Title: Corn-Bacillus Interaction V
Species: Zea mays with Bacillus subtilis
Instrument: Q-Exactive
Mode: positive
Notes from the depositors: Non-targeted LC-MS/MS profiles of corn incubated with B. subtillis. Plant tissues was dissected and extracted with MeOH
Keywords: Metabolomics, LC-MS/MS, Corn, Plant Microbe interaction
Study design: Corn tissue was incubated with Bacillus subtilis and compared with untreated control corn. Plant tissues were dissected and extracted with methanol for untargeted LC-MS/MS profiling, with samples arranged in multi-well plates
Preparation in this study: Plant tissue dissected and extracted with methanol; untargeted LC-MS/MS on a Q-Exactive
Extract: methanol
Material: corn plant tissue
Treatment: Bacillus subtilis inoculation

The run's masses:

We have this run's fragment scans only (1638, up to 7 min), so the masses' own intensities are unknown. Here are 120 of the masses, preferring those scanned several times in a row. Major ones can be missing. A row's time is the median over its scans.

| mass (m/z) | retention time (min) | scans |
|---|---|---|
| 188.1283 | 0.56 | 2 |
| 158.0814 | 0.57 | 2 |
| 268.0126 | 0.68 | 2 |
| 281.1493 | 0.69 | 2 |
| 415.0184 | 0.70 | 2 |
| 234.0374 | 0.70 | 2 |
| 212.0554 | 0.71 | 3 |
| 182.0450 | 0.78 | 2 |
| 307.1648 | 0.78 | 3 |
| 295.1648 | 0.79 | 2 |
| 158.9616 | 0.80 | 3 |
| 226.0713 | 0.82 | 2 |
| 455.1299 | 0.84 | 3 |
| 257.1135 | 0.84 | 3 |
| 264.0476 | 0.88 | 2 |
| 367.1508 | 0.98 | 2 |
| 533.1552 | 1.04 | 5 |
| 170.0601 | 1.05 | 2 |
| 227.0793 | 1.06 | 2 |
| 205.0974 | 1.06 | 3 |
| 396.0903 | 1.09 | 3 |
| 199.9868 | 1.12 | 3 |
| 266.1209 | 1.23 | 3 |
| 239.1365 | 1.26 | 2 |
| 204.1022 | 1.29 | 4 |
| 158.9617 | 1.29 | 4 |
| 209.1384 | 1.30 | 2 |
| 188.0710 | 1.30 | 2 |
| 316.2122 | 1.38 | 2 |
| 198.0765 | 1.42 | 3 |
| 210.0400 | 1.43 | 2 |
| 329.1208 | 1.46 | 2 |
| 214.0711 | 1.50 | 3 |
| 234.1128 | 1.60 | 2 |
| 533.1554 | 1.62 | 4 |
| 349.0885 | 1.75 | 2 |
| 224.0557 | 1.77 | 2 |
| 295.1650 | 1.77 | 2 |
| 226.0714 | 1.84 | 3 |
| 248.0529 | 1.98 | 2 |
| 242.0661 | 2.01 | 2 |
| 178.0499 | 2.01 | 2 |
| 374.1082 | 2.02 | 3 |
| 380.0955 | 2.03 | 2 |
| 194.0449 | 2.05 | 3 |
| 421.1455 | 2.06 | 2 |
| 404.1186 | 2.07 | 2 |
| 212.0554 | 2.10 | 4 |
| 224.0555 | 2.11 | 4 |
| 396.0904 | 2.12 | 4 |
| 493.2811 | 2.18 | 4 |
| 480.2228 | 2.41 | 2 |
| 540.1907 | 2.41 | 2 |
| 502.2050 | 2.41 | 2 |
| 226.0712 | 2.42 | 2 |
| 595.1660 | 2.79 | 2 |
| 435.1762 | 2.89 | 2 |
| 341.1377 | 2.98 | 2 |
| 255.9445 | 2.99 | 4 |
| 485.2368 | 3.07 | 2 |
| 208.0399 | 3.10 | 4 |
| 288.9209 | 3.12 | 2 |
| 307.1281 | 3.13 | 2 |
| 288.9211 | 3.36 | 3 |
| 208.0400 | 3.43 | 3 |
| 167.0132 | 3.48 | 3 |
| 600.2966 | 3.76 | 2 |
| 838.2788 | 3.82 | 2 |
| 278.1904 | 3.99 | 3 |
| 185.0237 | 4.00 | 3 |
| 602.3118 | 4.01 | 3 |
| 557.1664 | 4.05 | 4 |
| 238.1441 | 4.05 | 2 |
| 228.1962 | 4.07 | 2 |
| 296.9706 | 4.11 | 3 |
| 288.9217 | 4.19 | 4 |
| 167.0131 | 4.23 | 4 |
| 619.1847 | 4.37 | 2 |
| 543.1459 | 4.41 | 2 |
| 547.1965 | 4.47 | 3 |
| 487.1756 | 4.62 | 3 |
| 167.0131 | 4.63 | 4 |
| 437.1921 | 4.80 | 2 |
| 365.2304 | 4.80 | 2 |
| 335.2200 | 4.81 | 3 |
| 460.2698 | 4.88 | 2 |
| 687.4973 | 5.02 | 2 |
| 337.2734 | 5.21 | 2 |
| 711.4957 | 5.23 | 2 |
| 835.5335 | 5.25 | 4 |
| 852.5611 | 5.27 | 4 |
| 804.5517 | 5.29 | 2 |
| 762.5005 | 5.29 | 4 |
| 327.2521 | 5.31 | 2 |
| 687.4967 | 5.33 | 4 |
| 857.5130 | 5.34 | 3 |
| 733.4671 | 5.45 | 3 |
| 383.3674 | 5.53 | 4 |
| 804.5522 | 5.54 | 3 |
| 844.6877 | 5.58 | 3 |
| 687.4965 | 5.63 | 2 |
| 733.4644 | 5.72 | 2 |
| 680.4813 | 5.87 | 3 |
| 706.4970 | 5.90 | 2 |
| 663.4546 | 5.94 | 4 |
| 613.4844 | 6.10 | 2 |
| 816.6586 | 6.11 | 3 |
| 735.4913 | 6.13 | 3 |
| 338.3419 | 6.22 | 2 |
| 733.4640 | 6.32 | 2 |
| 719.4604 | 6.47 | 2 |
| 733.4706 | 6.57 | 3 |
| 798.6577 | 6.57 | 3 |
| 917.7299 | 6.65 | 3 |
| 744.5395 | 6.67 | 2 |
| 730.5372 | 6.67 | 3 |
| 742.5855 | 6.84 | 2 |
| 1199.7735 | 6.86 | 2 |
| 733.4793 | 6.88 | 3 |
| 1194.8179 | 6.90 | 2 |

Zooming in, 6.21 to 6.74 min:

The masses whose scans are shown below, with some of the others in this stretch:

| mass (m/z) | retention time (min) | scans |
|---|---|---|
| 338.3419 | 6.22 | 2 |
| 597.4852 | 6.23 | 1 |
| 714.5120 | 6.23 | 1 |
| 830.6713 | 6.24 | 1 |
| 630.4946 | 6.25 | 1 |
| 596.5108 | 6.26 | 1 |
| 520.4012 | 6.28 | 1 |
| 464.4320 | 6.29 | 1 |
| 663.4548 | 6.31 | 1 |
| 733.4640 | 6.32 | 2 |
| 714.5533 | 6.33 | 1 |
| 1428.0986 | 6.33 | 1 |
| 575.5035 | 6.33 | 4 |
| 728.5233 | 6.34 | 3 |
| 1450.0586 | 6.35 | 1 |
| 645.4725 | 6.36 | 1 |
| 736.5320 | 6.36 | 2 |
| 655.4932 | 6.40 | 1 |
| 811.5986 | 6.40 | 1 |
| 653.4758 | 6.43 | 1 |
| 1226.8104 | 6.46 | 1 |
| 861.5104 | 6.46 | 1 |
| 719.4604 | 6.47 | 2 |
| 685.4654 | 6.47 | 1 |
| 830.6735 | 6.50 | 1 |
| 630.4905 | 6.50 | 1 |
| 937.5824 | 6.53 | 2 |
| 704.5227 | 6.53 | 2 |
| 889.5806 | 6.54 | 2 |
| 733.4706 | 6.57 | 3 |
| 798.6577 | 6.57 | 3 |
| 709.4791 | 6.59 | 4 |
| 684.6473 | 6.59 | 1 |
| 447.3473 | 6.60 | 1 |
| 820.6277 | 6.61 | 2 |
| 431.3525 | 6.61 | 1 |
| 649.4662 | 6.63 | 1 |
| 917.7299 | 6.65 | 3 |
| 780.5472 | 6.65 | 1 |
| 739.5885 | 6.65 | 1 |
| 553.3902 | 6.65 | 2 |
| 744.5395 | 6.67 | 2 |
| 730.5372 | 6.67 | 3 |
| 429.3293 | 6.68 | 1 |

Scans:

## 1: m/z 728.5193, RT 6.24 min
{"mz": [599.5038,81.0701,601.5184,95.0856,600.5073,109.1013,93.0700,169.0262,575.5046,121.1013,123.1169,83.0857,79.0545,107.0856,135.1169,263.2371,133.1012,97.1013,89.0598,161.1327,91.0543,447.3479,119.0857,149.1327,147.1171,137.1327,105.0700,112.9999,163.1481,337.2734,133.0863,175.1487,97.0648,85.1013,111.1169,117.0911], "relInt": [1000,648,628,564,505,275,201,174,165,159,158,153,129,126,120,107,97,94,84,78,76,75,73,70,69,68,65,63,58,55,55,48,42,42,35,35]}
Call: [M+NH4]+ of C40H71O8P; probably CCCCCC=CCC=CCCCCCCCC(=O)OCC(COP(=O)(O)OC)OC(=O)CCCCCCCC=CCC=CCCCCC or a near isomer.
Peaks: 601.5184: C39H69O4+ | 599.5038: C39H67O4+ | 575.5046: C37H67O4+ | 447.3479: C28H47O4+ | 337.2734: C21H37O3+ | 263.2371: C18H31O+ | 175.1487: C13H19+ | 169.0262: C4H10O5P+ | 163.1481: C12H19+ | 161.1327: C12H17+ | 149.1327: C11H17+ | 147.1171: C11H15+ | 137.1327: C10H17+ | 135.1169: C10H15+ | 133.1012: C10H13+ | 123.1169: C9H15+ | 121.1013: C9H13+ | 119.0857: C9H11+ | 112.9999: CH6O4P+ | 109.1013: C8H13+ | 107.0856: C8H11+ | 105.0700: C8H9+ | 97.1013: C7H13+ | 97.0648: C6H9O+ | 95.0856: C7H11+ | 93.0700: C7H9+ | 91.0543: C7H7+ | 85.1013: C6H13+ | 83.0857: C6H11+ | 81.0701: C6H9+ | 79.0545: C6H7+

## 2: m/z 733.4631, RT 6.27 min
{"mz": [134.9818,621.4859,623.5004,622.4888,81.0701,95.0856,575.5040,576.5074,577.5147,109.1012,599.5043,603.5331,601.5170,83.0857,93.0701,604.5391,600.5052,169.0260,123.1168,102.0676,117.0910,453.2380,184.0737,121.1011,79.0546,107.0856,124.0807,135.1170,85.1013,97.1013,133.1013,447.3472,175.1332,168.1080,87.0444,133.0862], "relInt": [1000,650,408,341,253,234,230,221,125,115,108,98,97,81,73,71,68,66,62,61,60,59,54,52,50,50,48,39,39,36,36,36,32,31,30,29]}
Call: By mass alone: 123.1168 C9H15+, 121.1011 C9H13+, 117.0910 C6H13O2+, 109.1012 C8H13+, 107.0856 C8H11+, 95.0856 C7H11+, 93.0701 C7H9+, 83.0857 C6H11+, 81.0701 C6H9+, 79.0546 C6H7+. No formula scored well. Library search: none.

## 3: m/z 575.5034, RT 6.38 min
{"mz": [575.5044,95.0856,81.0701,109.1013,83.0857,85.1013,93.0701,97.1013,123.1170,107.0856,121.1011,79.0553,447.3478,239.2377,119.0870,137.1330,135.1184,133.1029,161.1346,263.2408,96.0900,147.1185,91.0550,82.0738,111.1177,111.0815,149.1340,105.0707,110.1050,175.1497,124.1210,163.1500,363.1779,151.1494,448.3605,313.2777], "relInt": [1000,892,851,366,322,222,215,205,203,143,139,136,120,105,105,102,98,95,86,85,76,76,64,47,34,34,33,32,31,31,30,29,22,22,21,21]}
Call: Best ion formula, uncertain: C37H67O4+.
Peaks: 575.5044: C37H67O4+ precursor | 447.3478: C28H47O4+ | 239.2377: C16H31O+ | 137.1330: C10H17+ | 123.1170: C9H15+ | 121.1011: C9H13+ | 109.1013: C8H13+ | 107.0856: C8H11+ | 97.1013: C7H13+ | 95.0856: C7H11+ | 93.0701: C7H9+ | 91.0550: C7H7+ | 85.1013: C6H13+ | 83.0857: C6H11+ | 81.0701: C6H9+ | 79.0553: C6H7+

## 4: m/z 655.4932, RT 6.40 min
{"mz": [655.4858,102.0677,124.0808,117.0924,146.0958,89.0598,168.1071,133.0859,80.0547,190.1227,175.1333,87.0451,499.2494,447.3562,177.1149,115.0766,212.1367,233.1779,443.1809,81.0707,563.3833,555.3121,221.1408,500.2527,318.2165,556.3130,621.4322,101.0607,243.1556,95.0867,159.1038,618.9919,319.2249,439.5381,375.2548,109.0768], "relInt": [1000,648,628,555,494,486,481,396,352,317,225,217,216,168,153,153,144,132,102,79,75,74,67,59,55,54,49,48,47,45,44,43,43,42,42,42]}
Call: By mass alone: 146.0958 C10H12N+, 109.0768 C6H9N2+, 89.0598 C4H9O2+, 81.0707 C6H9+. Commonly read as 89.0598 (polyethylene glycol unit), though other structures fit. No formula scored well. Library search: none.

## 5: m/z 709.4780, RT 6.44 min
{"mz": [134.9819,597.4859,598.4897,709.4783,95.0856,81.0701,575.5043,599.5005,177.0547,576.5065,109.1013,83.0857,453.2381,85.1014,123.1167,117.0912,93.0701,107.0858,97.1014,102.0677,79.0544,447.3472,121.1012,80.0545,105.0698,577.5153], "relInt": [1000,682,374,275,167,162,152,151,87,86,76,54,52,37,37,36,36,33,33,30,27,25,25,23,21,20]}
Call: Likely formula C38H71O8P ([M+Na]+, ion C38H71NaO8P+). Class: Glycerophospholipids.
Peaks: 709.4783: C38H71NaO8P+ precursor | 599.5005: C37H68NaO4+ | 575.5043: C37H67O4+ | 453.2381: C22H39NaO6P+ | 177.0547: C10H9O3+ | 134.9819: CH5NaO4P+ | 109.1013: C8H13+ | 95.0856: C7H11+ | 83.0857: C6H11+ | 81.0701: C6H9+
Structure candidates for C38H71O8P [M+Na]+, most likely first: CCCCCC=CCC=CCCCCCCCC(=O)OC(COC(=O)CCCCCCCCCCCCCCC)COP(=O)(O)OC: 0.21 | CCCC=CCC=CCCCCCCCC(=O)OC(COC(=O)CCCCCCCCCCCCCCCCC)COP(=O)(O)OC: 0.04 | CCCCCC=CCC=CCCCCCCCCCC(=O)OC(COC(=O)CCCCCCCCCCCCC)COP(=O)(O)OC: 0.03 | CCCCCCC=CCC=CCCCCCCCC(=O)OC(COC(=O)CCCCCCCCCCCCCC)COP(=O)(O)OC: 0.03 | none of these: 0.69

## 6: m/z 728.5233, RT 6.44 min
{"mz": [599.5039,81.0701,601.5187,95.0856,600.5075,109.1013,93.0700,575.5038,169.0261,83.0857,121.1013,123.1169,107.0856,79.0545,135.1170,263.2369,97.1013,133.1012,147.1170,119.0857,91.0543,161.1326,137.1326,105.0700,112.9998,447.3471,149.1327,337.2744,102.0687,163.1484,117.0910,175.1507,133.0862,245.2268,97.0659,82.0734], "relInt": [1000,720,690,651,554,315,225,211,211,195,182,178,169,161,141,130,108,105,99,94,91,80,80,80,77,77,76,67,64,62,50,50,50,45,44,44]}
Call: Best ion formula, uncertain: C40H75NO8P+.
Peaks: 601.5187: C39H69O4+ | 599.5039: C39H67O4+ | 575.5038: C37H67O4+ | 447.3471: C28H47O4+ | 337.2744: C21H37O3+ | 263.2369: C18H31O+ | 245.2268: C18H29+ | 169.0261: C4H10O5P+ | 163.1484: C12H19+ | 161.1326: C12H17+ | 149.1327: C11H17+ | 147.1170: C11H15+ | 137.1326: C10H17+ | 135.1170: C10H15+ | 133.1012: C10H13+ | 123.1169: C9H15+ | 121.1013: C9H13+ | 119.0857: C9H11+ | 117.0910: C6H13O2+ | 112.9998: CH6O4P+ | 109.1013: C8H13+ | 107.0856: C8H11+ | 105.0700: C8H9+ | 97.1013: C7H13+ | 95.0856: C7H11+ | 93.0700: C7H9+ | 91.0543: C7H7+ | 83.0857: C6H11+ | 81.0701: C6H9+ | 79.0545: C6H7+

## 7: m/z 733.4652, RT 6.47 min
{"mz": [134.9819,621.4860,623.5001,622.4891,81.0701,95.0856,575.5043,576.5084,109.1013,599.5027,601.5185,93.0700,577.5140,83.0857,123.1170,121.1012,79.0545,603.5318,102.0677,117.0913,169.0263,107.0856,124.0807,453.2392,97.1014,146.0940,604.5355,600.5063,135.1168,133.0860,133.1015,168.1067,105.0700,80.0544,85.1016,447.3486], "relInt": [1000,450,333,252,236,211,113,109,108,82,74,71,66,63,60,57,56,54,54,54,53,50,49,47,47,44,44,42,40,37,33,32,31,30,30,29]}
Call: By mass alone: 123.1170 C9H15+, 121.1012 C9H13+, 117.0913 C6H13O2+, 109.1013 C8H13+, 95.0856 C7H11+, 93.0700 C7H9+, 83.0857 C6H11+, 81.0701 C6H9+, 79.0545 C6H7+. No formula scored well. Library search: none.

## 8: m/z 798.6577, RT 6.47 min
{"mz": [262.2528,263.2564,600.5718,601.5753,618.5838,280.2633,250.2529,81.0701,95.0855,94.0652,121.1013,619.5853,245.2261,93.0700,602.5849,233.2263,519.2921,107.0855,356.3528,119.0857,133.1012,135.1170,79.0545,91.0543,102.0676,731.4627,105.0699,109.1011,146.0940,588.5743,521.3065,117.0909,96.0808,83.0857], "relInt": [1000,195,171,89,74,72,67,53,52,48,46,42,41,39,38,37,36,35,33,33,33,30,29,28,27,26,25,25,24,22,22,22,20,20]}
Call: By mass alone: 95.0855 C7H11+, 81.0701 C6H9+. No formula scored well. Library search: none.

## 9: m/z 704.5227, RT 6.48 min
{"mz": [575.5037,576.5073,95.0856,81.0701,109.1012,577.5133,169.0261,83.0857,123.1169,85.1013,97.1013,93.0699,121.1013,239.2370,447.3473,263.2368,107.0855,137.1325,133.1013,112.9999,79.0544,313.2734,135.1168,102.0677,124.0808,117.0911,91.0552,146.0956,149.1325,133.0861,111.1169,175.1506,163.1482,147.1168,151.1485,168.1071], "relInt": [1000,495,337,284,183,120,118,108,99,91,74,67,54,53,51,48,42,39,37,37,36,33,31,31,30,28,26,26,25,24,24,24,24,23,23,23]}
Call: Likely formula C38H71O8P ([M+NH4]+, ion C38H75NO8P+). Class: Glycerophospholipids.
Peaks: 575.5037: C37H67O4+ | 263.2368: C18H31O+ | 239.2370: C16H31O+ | 169.0261: C4H10O5P+ | 123.1169: C9H15+ | 121.1013: C9H13+ | 109.1012: C8H13+ | 107.0855: C8H11+ | 97.1013: C7H13+ | 95.0856: C7H11+ | 93.0699: C7H9+ | 85.1013: C6H13+ | 83.0857: C6H11+ | 81.0701: C6H9+

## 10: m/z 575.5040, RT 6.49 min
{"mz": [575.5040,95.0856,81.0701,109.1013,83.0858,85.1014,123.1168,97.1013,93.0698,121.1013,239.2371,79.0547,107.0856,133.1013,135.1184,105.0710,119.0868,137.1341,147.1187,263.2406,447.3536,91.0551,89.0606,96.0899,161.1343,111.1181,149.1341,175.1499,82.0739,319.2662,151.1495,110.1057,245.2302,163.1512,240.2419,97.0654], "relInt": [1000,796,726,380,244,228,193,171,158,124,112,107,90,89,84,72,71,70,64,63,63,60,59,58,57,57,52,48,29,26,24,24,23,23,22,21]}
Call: Best ion formula, uncertain: C37H67O4+. This spectrum alone may not be enough to confirm it.
Peaks: 575.5040: C37H67O4+ precursor | 239.2371: C16H31O+ | 133.1013: C10H13+ | 123.1168: C9H15+ | 121.1013: C9H13+ | 109.1013: C8H13+ | 107.0856: C8H11+ | 97.1013: C7H13+ | 95.0856: C7H11+ | 93.0698: C7H9+ | 91.0551: C7H7+ | 85.1014: C6H13+ | 83.0858: C6H11+ | 81.0701: C6H9+ | 79.0547: C6H7+

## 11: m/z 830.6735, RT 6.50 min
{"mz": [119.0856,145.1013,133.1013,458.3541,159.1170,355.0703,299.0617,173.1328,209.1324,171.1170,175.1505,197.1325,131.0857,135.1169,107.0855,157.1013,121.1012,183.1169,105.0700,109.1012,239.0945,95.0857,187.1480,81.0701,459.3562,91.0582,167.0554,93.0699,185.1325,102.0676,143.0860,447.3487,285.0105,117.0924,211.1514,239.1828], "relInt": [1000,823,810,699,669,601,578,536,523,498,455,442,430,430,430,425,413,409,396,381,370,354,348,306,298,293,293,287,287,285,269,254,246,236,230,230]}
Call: By mass alone: 173.1328 C13H17+, 171.1170 C13H15+, 159.1170 C12H15+, 157.1013 C12H13+, 145.1013 C11H13+, 143.0860 C11H11+, 135.1169 C10H15+, 133.1013 C10H13+, 131.0857 C10H11+, 121.1012 C9H13+, 119.0856 C9H11+, 109.1012 C8H13+, 107.0855 C8H11+, 105.0700 C8H9+, 95.0857 C7H11+, 93.0699 C7H9+, 81.0701 C6H9+. No formula scored well. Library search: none.

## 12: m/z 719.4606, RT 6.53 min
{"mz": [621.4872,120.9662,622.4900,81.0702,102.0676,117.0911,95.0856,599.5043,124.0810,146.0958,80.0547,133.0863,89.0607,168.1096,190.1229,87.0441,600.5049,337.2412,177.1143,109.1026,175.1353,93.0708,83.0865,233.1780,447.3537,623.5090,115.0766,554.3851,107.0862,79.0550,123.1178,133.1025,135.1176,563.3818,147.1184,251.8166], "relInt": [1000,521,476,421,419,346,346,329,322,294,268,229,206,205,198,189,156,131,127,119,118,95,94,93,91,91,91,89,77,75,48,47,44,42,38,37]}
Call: Tentatively the lipid PA 36:4 (C39H69O8P, [M+Na]+). This ion alone may not settle the call.
Peaks: 621.4872: C39H66NaO4+ loss of H3PO4 | 599.5043: C37H68NaO4+ | 563.3818: C31H57NaO5P+ | 135.1176: C10H15+ | 123.1178: C9H15+ | 117.0911: C6H13O2+ | 107.0862: C8H11+ | 95.0856: C7H11+ | 93.0708: C7H9+ | 87.0441: C4H7O2+ | 83.0865: C6H11+ | 81.0702: C6H9+ | 79.0550: C6H7+

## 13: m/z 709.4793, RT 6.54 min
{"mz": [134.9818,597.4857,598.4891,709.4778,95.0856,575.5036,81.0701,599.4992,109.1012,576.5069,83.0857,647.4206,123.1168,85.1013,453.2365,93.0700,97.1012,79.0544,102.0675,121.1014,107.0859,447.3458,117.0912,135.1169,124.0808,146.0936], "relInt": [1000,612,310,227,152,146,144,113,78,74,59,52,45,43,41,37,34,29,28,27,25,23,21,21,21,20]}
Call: Likely formula C38H71O8P ([M+Na]+, ion C38H71NaO8P+). Class: Glycerophospholipids.
Peaks: 709.4778: C38H71NaO8P+ precursor | 599.4992: C37H68NaO4+ | 453.2365: C22H39NaO6P+ | 134.9818: CH5NaO4P+ | 123.1168: C9H15+ | 109.1012: C8H13+ | 95.0856: C7H11+ | 85.1013: C6H13+ | 83.0857: C6H11+ | 81.0701: C6H9+
Structure candidates for C38H71O8P [M+Na]+, most likely first: CCCCCC=CCC=CCCCCCCCC(=O)OC(COC(=O)CCCCCCCCCCCCCCC)COP(=O)(O)OC: 0.21 | CCCC=CCC=CCCCCCCCC(=O)OC(COC(=O)CCCCCCCCCCCCCCCCC)COP(=O)(O)OC: 0.04 | CCCCCC=CCC=CCCCCCCCCCC(=O)OC(COC(=O)CCCCCCCCCCCCC)COP(=O)(O)OC: 0.03 | CCCCCCC=CCC=CCCCCCCCC(=O)OC(COC(=O)CCCCCCCCCCCCCC)COP(=O)(O)OC: 0.03 | none of these: 0.69

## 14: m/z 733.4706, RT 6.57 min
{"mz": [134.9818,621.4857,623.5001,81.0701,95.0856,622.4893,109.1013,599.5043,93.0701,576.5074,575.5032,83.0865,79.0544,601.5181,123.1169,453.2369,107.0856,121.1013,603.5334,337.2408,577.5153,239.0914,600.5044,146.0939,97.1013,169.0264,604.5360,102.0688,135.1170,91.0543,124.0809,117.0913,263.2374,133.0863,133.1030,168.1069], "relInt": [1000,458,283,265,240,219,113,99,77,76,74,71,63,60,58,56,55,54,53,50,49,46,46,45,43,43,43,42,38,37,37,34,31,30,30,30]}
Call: By mass alone: 123.1169 C9H15+, 121.1013 C9H13+, 109.1013 C8H13+, 107.0856 C8H11+, 95.0856 C7H11+, 93.0701 C7H9+, 81.0701 C6H9+, 79.0544 C6H7+. No formula scored well. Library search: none.

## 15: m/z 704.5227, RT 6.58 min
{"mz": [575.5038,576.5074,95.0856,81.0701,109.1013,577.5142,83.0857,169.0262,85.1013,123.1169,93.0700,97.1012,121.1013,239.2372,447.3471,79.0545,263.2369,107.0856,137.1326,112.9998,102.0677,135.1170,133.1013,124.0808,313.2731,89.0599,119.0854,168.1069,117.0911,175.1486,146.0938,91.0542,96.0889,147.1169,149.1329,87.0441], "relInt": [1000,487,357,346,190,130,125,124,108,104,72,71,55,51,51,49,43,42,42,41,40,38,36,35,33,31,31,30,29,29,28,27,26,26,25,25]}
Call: Likely formula C38H71O8P ([M+NH4]+, ion C38H75NO8P+). Class: Glycerophospholipids.
Peaks: 575.5038: C37H67O4+ | 263.2369: C18H31O+ | 239.2372: C16H31O+ | 169.0262: C4H10O5P+ | 137.1326: C10H17+ | 123.1169: C9H15+ | 121.1013: C9H13+ | 112.9998: CH6O4P+ | 109.1013: C8H13+ | 107.0856: C8H11+ | 97.1012: C7H13+ | 95.0856: C7H11+ | 93.0700: C7H9+ | 85.1013: C6H13+ | 83.0857: C6H11+ | 81.0701: C6H9+ | 79.0545: C6H7+

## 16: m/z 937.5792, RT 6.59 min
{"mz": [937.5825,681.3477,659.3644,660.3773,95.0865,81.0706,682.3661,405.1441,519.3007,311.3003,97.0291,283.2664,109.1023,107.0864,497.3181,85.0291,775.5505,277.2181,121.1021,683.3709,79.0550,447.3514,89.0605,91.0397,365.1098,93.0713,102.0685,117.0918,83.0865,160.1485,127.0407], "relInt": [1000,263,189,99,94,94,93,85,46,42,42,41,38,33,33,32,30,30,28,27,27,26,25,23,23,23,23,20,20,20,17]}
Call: Best ion formula, uncertain: C49H87NaO13P+. A better scan would help confirm this.

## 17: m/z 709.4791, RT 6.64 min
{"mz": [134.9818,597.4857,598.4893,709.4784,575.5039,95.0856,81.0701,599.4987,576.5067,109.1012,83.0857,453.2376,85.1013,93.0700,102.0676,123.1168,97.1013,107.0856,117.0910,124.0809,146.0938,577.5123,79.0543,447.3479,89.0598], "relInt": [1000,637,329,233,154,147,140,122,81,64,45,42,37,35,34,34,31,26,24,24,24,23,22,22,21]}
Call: Likely formula C38H71O8P ([M+Na]+, ion C38H71NaO8P+). Class: Glycerophospholipids.
Peaks: 709.4784: C38H71NaO8P+ precursor | 599.4987: C37H68NaO4+ | 453.2376: C22H39NaO6P+ | 134.9818: CH5NaO4P+ | 109.1012: C8H13+ | 95.0856: C7H11+ | 83.0857: C6H11+ | 81.0701: C6H9+
Structure candidates for C38H71O8P [M+Na]+, most likely first: CCCCCC=CCC=CCCCCCCCC(=O)OC(COC(=O)CCCCCCCCCCCCCCC)COP(=O)(O)OC: 0.21 | CCCC=CCC=CCCCCCCCC(=O)OC(COC(=O)CCCCCCCCCCCCCCCCC)COP(=O)(O)OC: 0.04 | CCCCCC=CCC=CCCCCCCCCCC(=O)OC(COC(=O)CCCCCCCCCCCCC)COP(=O)(O)OC: 0.03 | CCCCCCC=CCC=CCCCCCCCC(=O)OC(COC(=O)CCCCCCCCCCCCCC)COP(=O)(O)OC: 0.03 | none of these: 0.69

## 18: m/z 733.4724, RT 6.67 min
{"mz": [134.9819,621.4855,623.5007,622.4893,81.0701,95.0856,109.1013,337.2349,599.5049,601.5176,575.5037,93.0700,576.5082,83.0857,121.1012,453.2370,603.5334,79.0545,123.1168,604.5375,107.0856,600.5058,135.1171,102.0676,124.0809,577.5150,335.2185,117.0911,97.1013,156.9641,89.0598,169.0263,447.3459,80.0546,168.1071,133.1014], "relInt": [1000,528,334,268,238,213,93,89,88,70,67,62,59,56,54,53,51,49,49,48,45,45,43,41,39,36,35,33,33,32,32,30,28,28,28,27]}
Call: By mass alone: 121.1012 C9H13+, 109.1013 C8H13+, 95.0856 C7H11+, 93.0700 C7H9+, 83.0857 C6H11+, 81.0701 C6H9+. No formula scored well. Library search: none.

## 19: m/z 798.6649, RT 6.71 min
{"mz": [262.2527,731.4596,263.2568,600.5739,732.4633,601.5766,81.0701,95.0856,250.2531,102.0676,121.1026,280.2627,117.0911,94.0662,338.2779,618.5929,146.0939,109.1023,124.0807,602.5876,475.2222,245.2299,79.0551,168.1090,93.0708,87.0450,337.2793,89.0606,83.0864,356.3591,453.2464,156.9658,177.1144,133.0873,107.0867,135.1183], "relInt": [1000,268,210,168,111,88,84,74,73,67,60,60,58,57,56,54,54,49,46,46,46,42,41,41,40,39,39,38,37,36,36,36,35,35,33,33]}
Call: By mass alone: 117.0911 C6H13O2+, 95.0856 C7H11+, 81.0701 C6H9+. No formula scored well. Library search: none.

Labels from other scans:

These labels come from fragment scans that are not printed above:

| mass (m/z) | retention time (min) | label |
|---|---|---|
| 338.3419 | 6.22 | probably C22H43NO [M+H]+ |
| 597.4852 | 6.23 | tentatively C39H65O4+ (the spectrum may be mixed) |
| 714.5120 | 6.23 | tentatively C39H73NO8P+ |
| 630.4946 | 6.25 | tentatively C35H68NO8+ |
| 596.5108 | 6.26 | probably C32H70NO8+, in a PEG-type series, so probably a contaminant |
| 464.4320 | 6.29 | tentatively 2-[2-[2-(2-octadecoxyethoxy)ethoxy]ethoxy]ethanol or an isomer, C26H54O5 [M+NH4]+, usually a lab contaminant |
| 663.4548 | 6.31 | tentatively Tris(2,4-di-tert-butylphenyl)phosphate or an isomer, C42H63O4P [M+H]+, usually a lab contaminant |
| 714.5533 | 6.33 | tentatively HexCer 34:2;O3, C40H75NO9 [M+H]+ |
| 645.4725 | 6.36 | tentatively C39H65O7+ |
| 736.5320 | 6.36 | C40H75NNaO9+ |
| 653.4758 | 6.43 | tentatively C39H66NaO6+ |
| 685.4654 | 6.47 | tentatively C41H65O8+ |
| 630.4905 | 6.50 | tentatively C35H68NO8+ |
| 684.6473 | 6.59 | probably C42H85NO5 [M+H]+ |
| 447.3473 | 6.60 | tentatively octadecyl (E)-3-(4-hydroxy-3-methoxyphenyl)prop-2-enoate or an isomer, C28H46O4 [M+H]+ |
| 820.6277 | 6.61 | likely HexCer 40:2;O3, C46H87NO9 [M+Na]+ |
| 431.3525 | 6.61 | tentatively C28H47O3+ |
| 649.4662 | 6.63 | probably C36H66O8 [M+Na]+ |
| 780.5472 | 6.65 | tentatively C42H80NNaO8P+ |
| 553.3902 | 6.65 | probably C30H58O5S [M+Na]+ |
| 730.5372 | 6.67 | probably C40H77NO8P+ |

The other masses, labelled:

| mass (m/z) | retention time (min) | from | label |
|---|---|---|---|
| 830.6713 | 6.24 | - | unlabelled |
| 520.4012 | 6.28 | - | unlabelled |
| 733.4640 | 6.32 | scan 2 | unlabelled |
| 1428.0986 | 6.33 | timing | probably [2M+H]+ of the molecule that gives 714.5533 (tentatively HexCer 34:2;O3) |
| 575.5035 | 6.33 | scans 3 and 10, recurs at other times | tentatively C37H67O4+ (perhaps background, or a peak's tail) |
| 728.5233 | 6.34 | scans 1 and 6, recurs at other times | likely CCCCCC=CCC=CCCCCCCCC(=O)OCC(COP(=O)(O)OC)OC(=O)CCCCCCCC=CCC=CCCCCC or an isomer, C40H71O8P [M+NH4]+ (perhaps background, or a peak's tail) |
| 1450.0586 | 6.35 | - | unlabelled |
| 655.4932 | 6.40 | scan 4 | unlabelled |
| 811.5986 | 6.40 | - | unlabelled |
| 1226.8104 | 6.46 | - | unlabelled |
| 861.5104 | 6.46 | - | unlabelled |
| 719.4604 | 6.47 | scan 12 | tentatively PA 36:4, C39H69O8P [M+Na]+ |
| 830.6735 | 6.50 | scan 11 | unlabelled |
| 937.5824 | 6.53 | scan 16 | tentatively C49H87NaO13P+ |
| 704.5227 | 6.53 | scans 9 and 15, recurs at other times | probably C38H71O8P [M+NH4]+ (perhaps background, or a peak's tail) |
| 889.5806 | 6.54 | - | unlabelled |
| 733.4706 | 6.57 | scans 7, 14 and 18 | unlabelled |
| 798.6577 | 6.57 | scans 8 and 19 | unlabelled |
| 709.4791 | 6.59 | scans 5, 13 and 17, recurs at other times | probably C38H71O8P [M+Na]+ (perhaps background, or a peak's tail) |
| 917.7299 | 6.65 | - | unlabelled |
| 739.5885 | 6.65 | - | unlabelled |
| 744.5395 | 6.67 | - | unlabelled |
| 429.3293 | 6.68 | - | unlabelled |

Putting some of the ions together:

- At 6.33 min, 2 masses probably come from one molecule, tentatively HexCer 34:2;O3 (C40H75NO9): 714.5533 [M+H]+ and 1428.0986 [2M+H]+.